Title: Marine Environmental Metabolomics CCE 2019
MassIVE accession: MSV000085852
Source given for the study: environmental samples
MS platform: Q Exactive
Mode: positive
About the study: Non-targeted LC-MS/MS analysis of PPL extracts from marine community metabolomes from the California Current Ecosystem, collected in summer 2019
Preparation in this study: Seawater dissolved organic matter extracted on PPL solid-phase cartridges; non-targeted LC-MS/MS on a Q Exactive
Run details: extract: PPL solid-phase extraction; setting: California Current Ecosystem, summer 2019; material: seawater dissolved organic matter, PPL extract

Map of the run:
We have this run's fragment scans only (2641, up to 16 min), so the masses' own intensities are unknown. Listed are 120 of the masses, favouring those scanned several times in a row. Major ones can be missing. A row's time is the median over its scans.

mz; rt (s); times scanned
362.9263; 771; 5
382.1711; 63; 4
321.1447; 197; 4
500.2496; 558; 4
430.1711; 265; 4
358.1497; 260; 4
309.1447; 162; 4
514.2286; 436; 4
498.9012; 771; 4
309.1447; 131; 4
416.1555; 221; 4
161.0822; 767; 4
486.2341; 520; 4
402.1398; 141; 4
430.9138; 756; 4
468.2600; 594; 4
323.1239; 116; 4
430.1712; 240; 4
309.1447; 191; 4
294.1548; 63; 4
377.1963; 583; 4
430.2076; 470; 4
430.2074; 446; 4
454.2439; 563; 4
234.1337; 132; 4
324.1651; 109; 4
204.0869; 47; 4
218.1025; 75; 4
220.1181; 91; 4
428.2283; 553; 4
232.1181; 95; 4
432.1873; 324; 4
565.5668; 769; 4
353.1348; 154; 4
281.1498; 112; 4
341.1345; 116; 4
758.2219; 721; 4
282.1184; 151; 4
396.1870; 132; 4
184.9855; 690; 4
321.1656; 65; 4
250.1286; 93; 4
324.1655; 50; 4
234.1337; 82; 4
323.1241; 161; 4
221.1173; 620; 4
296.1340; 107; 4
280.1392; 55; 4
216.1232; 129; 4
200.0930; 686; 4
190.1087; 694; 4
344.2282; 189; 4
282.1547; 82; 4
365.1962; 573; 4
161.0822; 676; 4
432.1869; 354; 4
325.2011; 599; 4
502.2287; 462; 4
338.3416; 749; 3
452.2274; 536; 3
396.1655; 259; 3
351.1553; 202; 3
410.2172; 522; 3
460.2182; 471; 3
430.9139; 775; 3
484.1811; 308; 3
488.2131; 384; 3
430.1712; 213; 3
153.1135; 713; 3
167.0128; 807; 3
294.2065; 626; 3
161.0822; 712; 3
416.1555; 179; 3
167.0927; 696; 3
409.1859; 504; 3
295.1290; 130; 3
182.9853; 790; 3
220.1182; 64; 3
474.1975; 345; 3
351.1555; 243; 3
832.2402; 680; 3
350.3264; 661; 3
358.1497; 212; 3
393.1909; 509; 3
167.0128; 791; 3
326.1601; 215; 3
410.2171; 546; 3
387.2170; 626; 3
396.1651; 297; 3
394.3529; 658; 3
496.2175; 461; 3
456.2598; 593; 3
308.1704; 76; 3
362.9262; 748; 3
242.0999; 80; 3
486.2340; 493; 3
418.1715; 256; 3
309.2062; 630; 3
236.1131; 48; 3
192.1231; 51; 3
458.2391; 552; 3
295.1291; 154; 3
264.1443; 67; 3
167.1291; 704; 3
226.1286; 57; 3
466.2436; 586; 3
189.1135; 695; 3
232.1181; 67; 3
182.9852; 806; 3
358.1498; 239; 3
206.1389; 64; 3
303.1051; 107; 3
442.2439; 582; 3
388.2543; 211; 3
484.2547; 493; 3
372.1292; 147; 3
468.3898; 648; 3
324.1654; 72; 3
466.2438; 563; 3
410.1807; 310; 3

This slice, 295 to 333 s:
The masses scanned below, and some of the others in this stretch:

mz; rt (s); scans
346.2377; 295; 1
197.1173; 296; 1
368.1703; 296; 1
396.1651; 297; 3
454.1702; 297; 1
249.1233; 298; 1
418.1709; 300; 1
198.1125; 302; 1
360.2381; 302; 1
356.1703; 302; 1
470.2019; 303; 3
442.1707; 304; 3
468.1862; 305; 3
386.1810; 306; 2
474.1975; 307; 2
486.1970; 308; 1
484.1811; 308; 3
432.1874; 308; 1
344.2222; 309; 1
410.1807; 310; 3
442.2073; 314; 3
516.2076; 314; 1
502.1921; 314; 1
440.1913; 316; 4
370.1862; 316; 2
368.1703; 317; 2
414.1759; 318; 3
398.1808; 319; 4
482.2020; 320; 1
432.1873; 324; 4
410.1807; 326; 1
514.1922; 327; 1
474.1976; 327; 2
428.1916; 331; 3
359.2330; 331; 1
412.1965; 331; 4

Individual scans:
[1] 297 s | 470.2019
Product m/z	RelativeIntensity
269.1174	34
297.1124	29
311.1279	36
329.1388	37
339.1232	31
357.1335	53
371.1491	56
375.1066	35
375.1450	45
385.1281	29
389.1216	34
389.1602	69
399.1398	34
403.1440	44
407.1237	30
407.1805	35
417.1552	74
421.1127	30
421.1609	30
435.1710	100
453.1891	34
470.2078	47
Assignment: Ion formula C22H32NO10+; adduct and structure open.

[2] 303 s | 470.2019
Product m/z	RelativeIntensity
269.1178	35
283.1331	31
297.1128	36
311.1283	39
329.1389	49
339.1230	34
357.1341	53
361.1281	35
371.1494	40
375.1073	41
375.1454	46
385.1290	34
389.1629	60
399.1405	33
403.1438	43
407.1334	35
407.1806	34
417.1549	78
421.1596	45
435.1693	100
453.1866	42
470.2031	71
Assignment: Ion formula C22H32NO10+; adduct and structure open.

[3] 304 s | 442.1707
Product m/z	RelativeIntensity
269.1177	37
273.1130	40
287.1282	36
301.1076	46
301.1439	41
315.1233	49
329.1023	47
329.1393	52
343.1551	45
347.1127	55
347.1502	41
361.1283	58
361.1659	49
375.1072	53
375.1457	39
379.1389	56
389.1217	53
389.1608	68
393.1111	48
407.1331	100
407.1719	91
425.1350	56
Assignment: Ion C20H28NO10+, likely [M+NH4]+ of C20H24O10; structure open.
Annotated peaks: 269.1177: C17H17O3+ | 273.1130: C16H17O4+ | 287.1282: C17H19O4+ | 301.1076: C17H17O5+ | 301.1439: C18H21O4+ | 315.1233: C18H19O5+ | 329.1023: C18H17O6+ | 329.1393: C19H21O5+ | 347.1127: C18H19O7+ | 347.1502: C19H23O6+ | 361.1283: C19H21O7+ | 379.1389: C19H23O8+

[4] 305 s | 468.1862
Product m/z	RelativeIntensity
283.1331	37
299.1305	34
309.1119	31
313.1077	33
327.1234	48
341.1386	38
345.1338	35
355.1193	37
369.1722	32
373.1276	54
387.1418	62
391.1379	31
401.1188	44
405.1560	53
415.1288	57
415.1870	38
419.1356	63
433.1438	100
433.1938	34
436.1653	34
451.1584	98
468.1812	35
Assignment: Tentative composition C22H30NO10+.

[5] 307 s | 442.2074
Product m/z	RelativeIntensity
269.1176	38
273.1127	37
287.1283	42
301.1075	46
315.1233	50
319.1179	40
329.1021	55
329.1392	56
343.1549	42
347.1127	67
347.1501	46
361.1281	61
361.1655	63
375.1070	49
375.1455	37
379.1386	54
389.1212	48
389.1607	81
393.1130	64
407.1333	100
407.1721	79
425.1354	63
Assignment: Ion C21H32NO9+, likely [M+NH4]+ of C21H28O9; structure open.
Annotated peaks: 315.1233: C18H19O5+ | 329.1021: C18H17O6+ | 329.1392: C19H21O5+ | 343.1549: C20H23O5+ | 347.1127: C18H19O7+ | 347.1501: C19H23O6+ | 361.1655: C20H25O6+ | 375.1455: C20H23O7+ | 389.1607: C21H25O7+ | 407.1721: C21H27O8+

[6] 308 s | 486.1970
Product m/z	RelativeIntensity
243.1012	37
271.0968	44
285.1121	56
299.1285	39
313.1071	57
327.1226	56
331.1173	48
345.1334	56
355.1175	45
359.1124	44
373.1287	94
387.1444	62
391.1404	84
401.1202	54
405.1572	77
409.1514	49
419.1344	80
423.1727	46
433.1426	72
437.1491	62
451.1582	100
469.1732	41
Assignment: Ion formula C22H32NO11+; adduct and structure open.

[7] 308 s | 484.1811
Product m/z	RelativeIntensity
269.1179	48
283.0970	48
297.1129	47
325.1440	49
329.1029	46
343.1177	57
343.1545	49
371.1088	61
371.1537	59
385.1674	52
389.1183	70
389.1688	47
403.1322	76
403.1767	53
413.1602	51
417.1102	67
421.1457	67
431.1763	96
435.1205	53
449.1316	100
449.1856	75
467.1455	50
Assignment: Tentative composition C22H30NO11+.

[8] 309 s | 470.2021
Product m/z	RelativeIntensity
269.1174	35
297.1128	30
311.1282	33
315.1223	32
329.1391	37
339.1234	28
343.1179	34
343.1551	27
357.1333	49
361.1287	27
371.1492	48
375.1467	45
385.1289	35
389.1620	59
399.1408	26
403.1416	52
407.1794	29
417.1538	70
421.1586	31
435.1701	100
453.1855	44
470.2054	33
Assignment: Ion formula C22H32NO10+; adduct and structure open.
Annotated peaks: 311.1282: C19H19O4+ | 329.1391: C19H21O5+ | 339.1234: C20H19O5+ | 343.1179: C19H19O6+ | 343.1551: C20H23O5+ | 357.1333: C20H21O6+ | 361.1287: C19H21O7+ | 371.1492: C21H23O6+ | 385.1289: C21H21O7+ | 389.1620: C21H25O7+ | 403.1416: C21H23O8+ | 407.1794: C17H29NO10+• | 470.2054: C22H32NO10+ precursor

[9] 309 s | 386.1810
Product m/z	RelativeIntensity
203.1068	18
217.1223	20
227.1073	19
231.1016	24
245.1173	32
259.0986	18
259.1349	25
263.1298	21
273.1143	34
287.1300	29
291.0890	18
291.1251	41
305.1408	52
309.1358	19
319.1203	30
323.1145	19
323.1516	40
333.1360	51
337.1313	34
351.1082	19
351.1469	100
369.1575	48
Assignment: Ion C18H28NO8+, likely [M+NH4]+ of C18H24O8; structure open.

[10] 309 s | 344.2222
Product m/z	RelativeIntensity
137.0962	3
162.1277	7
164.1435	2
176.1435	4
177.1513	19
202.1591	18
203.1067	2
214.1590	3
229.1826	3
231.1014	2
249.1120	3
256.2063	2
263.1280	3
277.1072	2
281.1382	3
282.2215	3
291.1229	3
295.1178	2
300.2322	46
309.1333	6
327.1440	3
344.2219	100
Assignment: Ion formula C21H30NO3+; adduct and structure open.
Annotated peaks: 137.0962: C9H13O+ | 162.1277: C11H16N+ | 164.1435: C11H18N+ | 176.1435: C12H18N+ | 177.1513: C12H19N+• | 202.1591: C14H20N+ | 203.1067: C13H15O2+ | 214.1590: C15H20N+ | 256.2063: C18H26N+ | 300.2322: C20H30NO+ | 344.2219: C21H30NO3+ precursor

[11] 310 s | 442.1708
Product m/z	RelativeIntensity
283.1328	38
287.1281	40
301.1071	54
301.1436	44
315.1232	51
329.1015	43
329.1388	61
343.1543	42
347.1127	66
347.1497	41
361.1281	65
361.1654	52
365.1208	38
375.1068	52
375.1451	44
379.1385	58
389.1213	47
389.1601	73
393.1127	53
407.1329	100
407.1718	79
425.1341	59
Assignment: Ion C20H28NO10+, likely [M+NH4]+ of C20H24O10; structure open.

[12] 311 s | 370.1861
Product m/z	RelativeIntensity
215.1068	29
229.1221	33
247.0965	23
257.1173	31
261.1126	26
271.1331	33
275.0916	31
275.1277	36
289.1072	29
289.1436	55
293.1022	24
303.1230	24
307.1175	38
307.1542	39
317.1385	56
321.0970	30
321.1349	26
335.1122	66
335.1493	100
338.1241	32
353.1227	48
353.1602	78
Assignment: Ion formula C18H28NO7+; adduct and structure open.
Annotated peaks: 257.1173: C16H17O3+ | 261.1126: C15H17O4+ | 271.1331: C17H19O3+ | 275.0916: C15H15O5+ | 289.1072: C16H17O5+ | 289.1436: C17H21O4+ | 293.1022: C15H17O6+ | 303.1230: C17H19O5+ | 307.1542: C17H23O5+ | 317.1385: C18H21O5+ | 321.1349: C17H21O6+ | 335.1493: C18H23O6+ | 353.1602: C18H25O7+

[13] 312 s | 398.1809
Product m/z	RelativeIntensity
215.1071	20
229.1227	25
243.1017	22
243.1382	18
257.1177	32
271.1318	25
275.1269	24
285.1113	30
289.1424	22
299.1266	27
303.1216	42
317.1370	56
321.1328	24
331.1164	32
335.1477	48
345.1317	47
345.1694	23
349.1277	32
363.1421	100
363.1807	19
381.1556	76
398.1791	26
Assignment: Ion formula C19H28NO8+; adduct and structure open. A better scan would help confirm this.

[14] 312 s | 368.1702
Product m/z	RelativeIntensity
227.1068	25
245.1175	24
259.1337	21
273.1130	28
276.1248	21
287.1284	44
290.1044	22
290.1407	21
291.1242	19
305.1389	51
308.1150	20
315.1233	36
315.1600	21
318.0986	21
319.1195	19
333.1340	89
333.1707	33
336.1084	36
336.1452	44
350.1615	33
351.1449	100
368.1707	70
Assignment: Ion formula C18H26NO7+; adduct and structure open.
Annotated peaks: 227.1068: C15H15O2+ | 245.1175: C15H17O3+ | 259.1337: C16H19O3+ | 273.1130: C16H17O4+ | 276.1248: C15H18NO4+ | 287.1284: C17H19O4+ | 290.1044: C15H16NO5+ | 290.1407: C16H20NO4+ | 291.1242: C16H19O5+ | 305.1389: C17H21O5+ | 308.1150: C15H18NO6+ | 315.1233: C18H19O5+ | 319.1195: C17H19O6+ | 333.1340: C18H21O6+ | 336.1452: C17H22NO6+ | 350.1615: C18H24NO6+ | 351.1449: C18H23O7+ | 368.1707: C18H26NO7+ precursor

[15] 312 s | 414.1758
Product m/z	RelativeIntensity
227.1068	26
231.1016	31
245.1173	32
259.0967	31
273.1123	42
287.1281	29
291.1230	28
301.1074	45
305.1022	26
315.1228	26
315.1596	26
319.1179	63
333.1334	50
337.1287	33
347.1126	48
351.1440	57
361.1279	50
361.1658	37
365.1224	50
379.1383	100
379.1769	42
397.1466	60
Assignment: Ion C19H28NO9+, likely [M+NH4]+ of C19H24O9; structure open.
Annotated peaks: 227.1068: C15H15O2+ | 231.1016: C14H15O3+ | 245.1173: C15H17O3+ | 273.1123: C16H17O4+ | 287.1281: C17H19O4+ | 291.1230: C16H19O5+ | 301.1074: C17H17O5+ | 305.1022: C16H17O6+ | 315.1228: C18H19O5+ | 319.1179: C17H19O6+ | 333.1334: C18H21O6+ | 337.1287: C17H21O7+ | 347.1126: C18H19O7+ | 351.1440: C18H23O7+

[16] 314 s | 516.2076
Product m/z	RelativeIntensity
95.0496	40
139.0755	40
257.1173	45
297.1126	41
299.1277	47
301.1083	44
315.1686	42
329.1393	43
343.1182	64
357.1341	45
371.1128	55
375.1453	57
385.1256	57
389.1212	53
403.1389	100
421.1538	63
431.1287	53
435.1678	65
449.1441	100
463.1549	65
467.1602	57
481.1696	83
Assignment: Tentative composition C23H34NO12+.

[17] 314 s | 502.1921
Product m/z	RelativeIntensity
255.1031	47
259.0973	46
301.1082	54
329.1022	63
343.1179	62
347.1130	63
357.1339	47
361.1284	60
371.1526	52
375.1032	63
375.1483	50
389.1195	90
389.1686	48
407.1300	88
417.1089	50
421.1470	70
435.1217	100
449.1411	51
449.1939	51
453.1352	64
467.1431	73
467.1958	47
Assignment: Tentative composition C22H32NO12+. Another ion of the same compound would help confirm this.

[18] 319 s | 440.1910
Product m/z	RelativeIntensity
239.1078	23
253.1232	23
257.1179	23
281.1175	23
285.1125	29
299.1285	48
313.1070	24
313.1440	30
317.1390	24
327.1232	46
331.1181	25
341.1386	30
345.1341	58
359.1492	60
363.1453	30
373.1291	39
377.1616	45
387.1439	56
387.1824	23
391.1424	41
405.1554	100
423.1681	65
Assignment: Ion C21H30NO9+, likely [M+NH4]+ of C21H26O9; structure open.
Annotated peaks: 239.1078: C16H15O2+ | 257.1179: C16H17O3+ | 281.1175: C18H17O3+ | 299.1285: C18H19O4+ | 313.1440: C19H21O4+ | 317.1390: C18H21O5+ | 327.1232: C19H19O5+ | 331.1181: C18H19O6+ | 341.1386: C20H21O5+ | 345.1341: C19H21O6+ | 359.1492: C20H23O6+ | 363.1453: C19H23O7+ | 373.1291: C20H21O7+ | 377.1616: C20H25O7+ | 387.1439: C21H23O7+ | 405.1554: C21H25O8+ | 423.1681: C21H27O9+

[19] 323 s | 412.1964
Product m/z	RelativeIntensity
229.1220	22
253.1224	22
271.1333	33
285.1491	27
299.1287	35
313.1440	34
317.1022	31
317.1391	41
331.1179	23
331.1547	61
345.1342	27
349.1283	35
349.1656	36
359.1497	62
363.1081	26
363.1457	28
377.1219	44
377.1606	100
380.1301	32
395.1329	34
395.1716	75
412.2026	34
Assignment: Ion formula C20H30NO8+; adduct and structure open.
Annotated peaks: 253.1224: C17H17O2+ | 271.1333: C17H19O3+ | 285.1491: C18H21O3+ | 299.1287: C18H19O4+ | 313.1440: C19H21O4+ | 317.1022: C17H17O6+ | 317.1391: C18H21O5+ | 331.1179: C18H19O6+ | 331.1547: C19H23O5+ | 345.1342: C19H21O6+ | 349.1283: C18H21O7+ | 349.1656: C19H25O6+ | 359.1497: C20H23O6+ | 363.1457: C19H23O7+ | 377.1606: C20H25O7+ | 395.1716: C20H27O8+ | 412.2026: C20H30NO8+ precursor

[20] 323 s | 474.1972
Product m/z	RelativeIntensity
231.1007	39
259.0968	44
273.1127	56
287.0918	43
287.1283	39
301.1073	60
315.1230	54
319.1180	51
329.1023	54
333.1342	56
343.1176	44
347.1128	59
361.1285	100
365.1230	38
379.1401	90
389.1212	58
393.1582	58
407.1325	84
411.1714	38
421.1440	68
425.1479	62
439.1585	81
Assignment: Ion C21H32NO11+, likely [M+NH4]+ of C21H28O11; structure open.
Annotated peaks: 259.0968: C15H15O4+ | 315.1230: C18H19O5+ | 329.1023: C18H17O6+ | 333.1342: C18H21O6+ | 343.1176: C19H19O6+ | 347.1128: C18H19O7+ | 361.1285: C19H21O7+ | 379.1401: C19H23O8+

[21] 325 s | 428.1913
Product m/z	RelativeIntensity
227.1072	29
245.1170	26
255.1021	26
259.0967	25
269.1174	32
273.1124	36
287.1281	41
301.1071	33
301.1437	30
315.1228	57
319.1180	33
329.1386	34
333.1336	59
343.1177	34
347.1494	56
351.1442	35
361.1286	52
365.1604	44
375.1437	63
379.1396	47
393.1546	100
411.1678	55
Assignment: Ion C20H30NO9+, likely [M+NH4]+ of C20H26O9; structure open.
Annotated peaks: 227.1072: C15H15O2+ | 269.1174: C17H17O3+ | 287.1281: C17H19O4+ | 301.1071: C17H17O5+ | 301.1437: C18H21O4+ | 315.1228: C18H19O5+ | 319.1180: C17H19O6+ | 329.1386: C19H21O5+ | 333.1336: C18H21O6+ | 343.1177: C19H19O6+ | 347.1494: C19H23O6+ | 351.1442: C18H23O7+ | 361.1286: C19H21O7+ | 365.1604: C19H25O7+ | 379.1396: C19H23O8+ | 393.1546: C20H25O8+ | 411.1678: C20H27O9+

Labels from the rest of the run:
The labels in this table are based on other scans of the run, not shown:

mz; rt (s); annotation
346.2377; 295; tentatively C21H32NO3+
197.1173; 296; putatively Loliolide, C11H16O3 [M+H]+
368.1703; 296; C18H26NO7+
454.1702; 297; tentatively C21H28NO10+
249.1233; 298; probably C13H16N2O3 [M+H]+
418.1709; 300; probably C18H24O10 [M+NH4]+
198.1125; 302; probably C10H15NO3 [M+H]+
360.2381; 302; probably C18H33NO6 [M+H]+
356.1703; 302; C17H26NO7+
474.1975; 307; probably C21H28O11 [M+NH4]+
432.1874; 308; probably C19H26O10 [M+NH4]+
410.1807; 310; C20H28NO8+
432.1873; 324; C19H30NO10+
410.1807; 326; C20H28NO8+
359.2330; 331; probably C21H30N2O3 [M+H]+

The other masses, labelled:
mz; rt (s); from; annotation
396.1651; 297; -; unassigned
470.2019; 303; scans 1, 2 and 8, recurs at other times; probably C22H32NO10+ (perhaps background, or a peak's tail)
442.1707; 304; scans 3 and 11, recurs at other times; probably C20H24O10 [M+NH4]+ (perhaps background, or a peak's tail)
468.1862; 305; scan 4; tentatively C22H30NO10+
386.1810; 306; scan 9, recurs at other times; probably C18H24O8 [M+NH4]+ (perhaps background, or a peak's tail)
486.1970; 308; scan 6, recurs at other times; probably C22H32NO11+ (perhaps background, or a peak's tail)
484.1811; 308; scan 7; tentatively C22H30NO11+
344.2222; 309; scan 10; C21H30NO3+
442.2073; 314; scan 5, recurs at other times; probably C21H28O9 [M+NH4]+ (perhaps background, or a peak's tail)
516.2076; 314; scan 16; tentatively C23H34NO12+
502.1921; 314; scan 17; tentatively C22H32NO12+
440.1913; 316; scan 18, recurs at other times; probably C21H26O9 [M+NH4]+ (perhaps background, or a peak's tail)
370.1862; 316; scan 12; C18H28NO7+
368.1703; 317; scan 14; C18H26NO7+
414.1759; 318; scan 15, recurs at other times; probably C19H24O9 [M+NH4]+ (perhaps background, or a peak's tail)
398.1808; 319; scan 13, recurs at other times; probably C19H28NO8+ (perhaps background, or a peak's tail)
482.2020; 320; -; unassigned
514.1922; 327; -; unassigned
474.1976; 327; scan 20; probably C21H28O11 [M+NH4]+
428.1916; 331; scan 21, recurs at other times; probably C20H26O9 [M+NH4]+ (perhaps background, or a peak's tail)
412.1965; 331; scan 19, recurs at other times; C20H30NO8+ (perhaps background, or a peak's tail)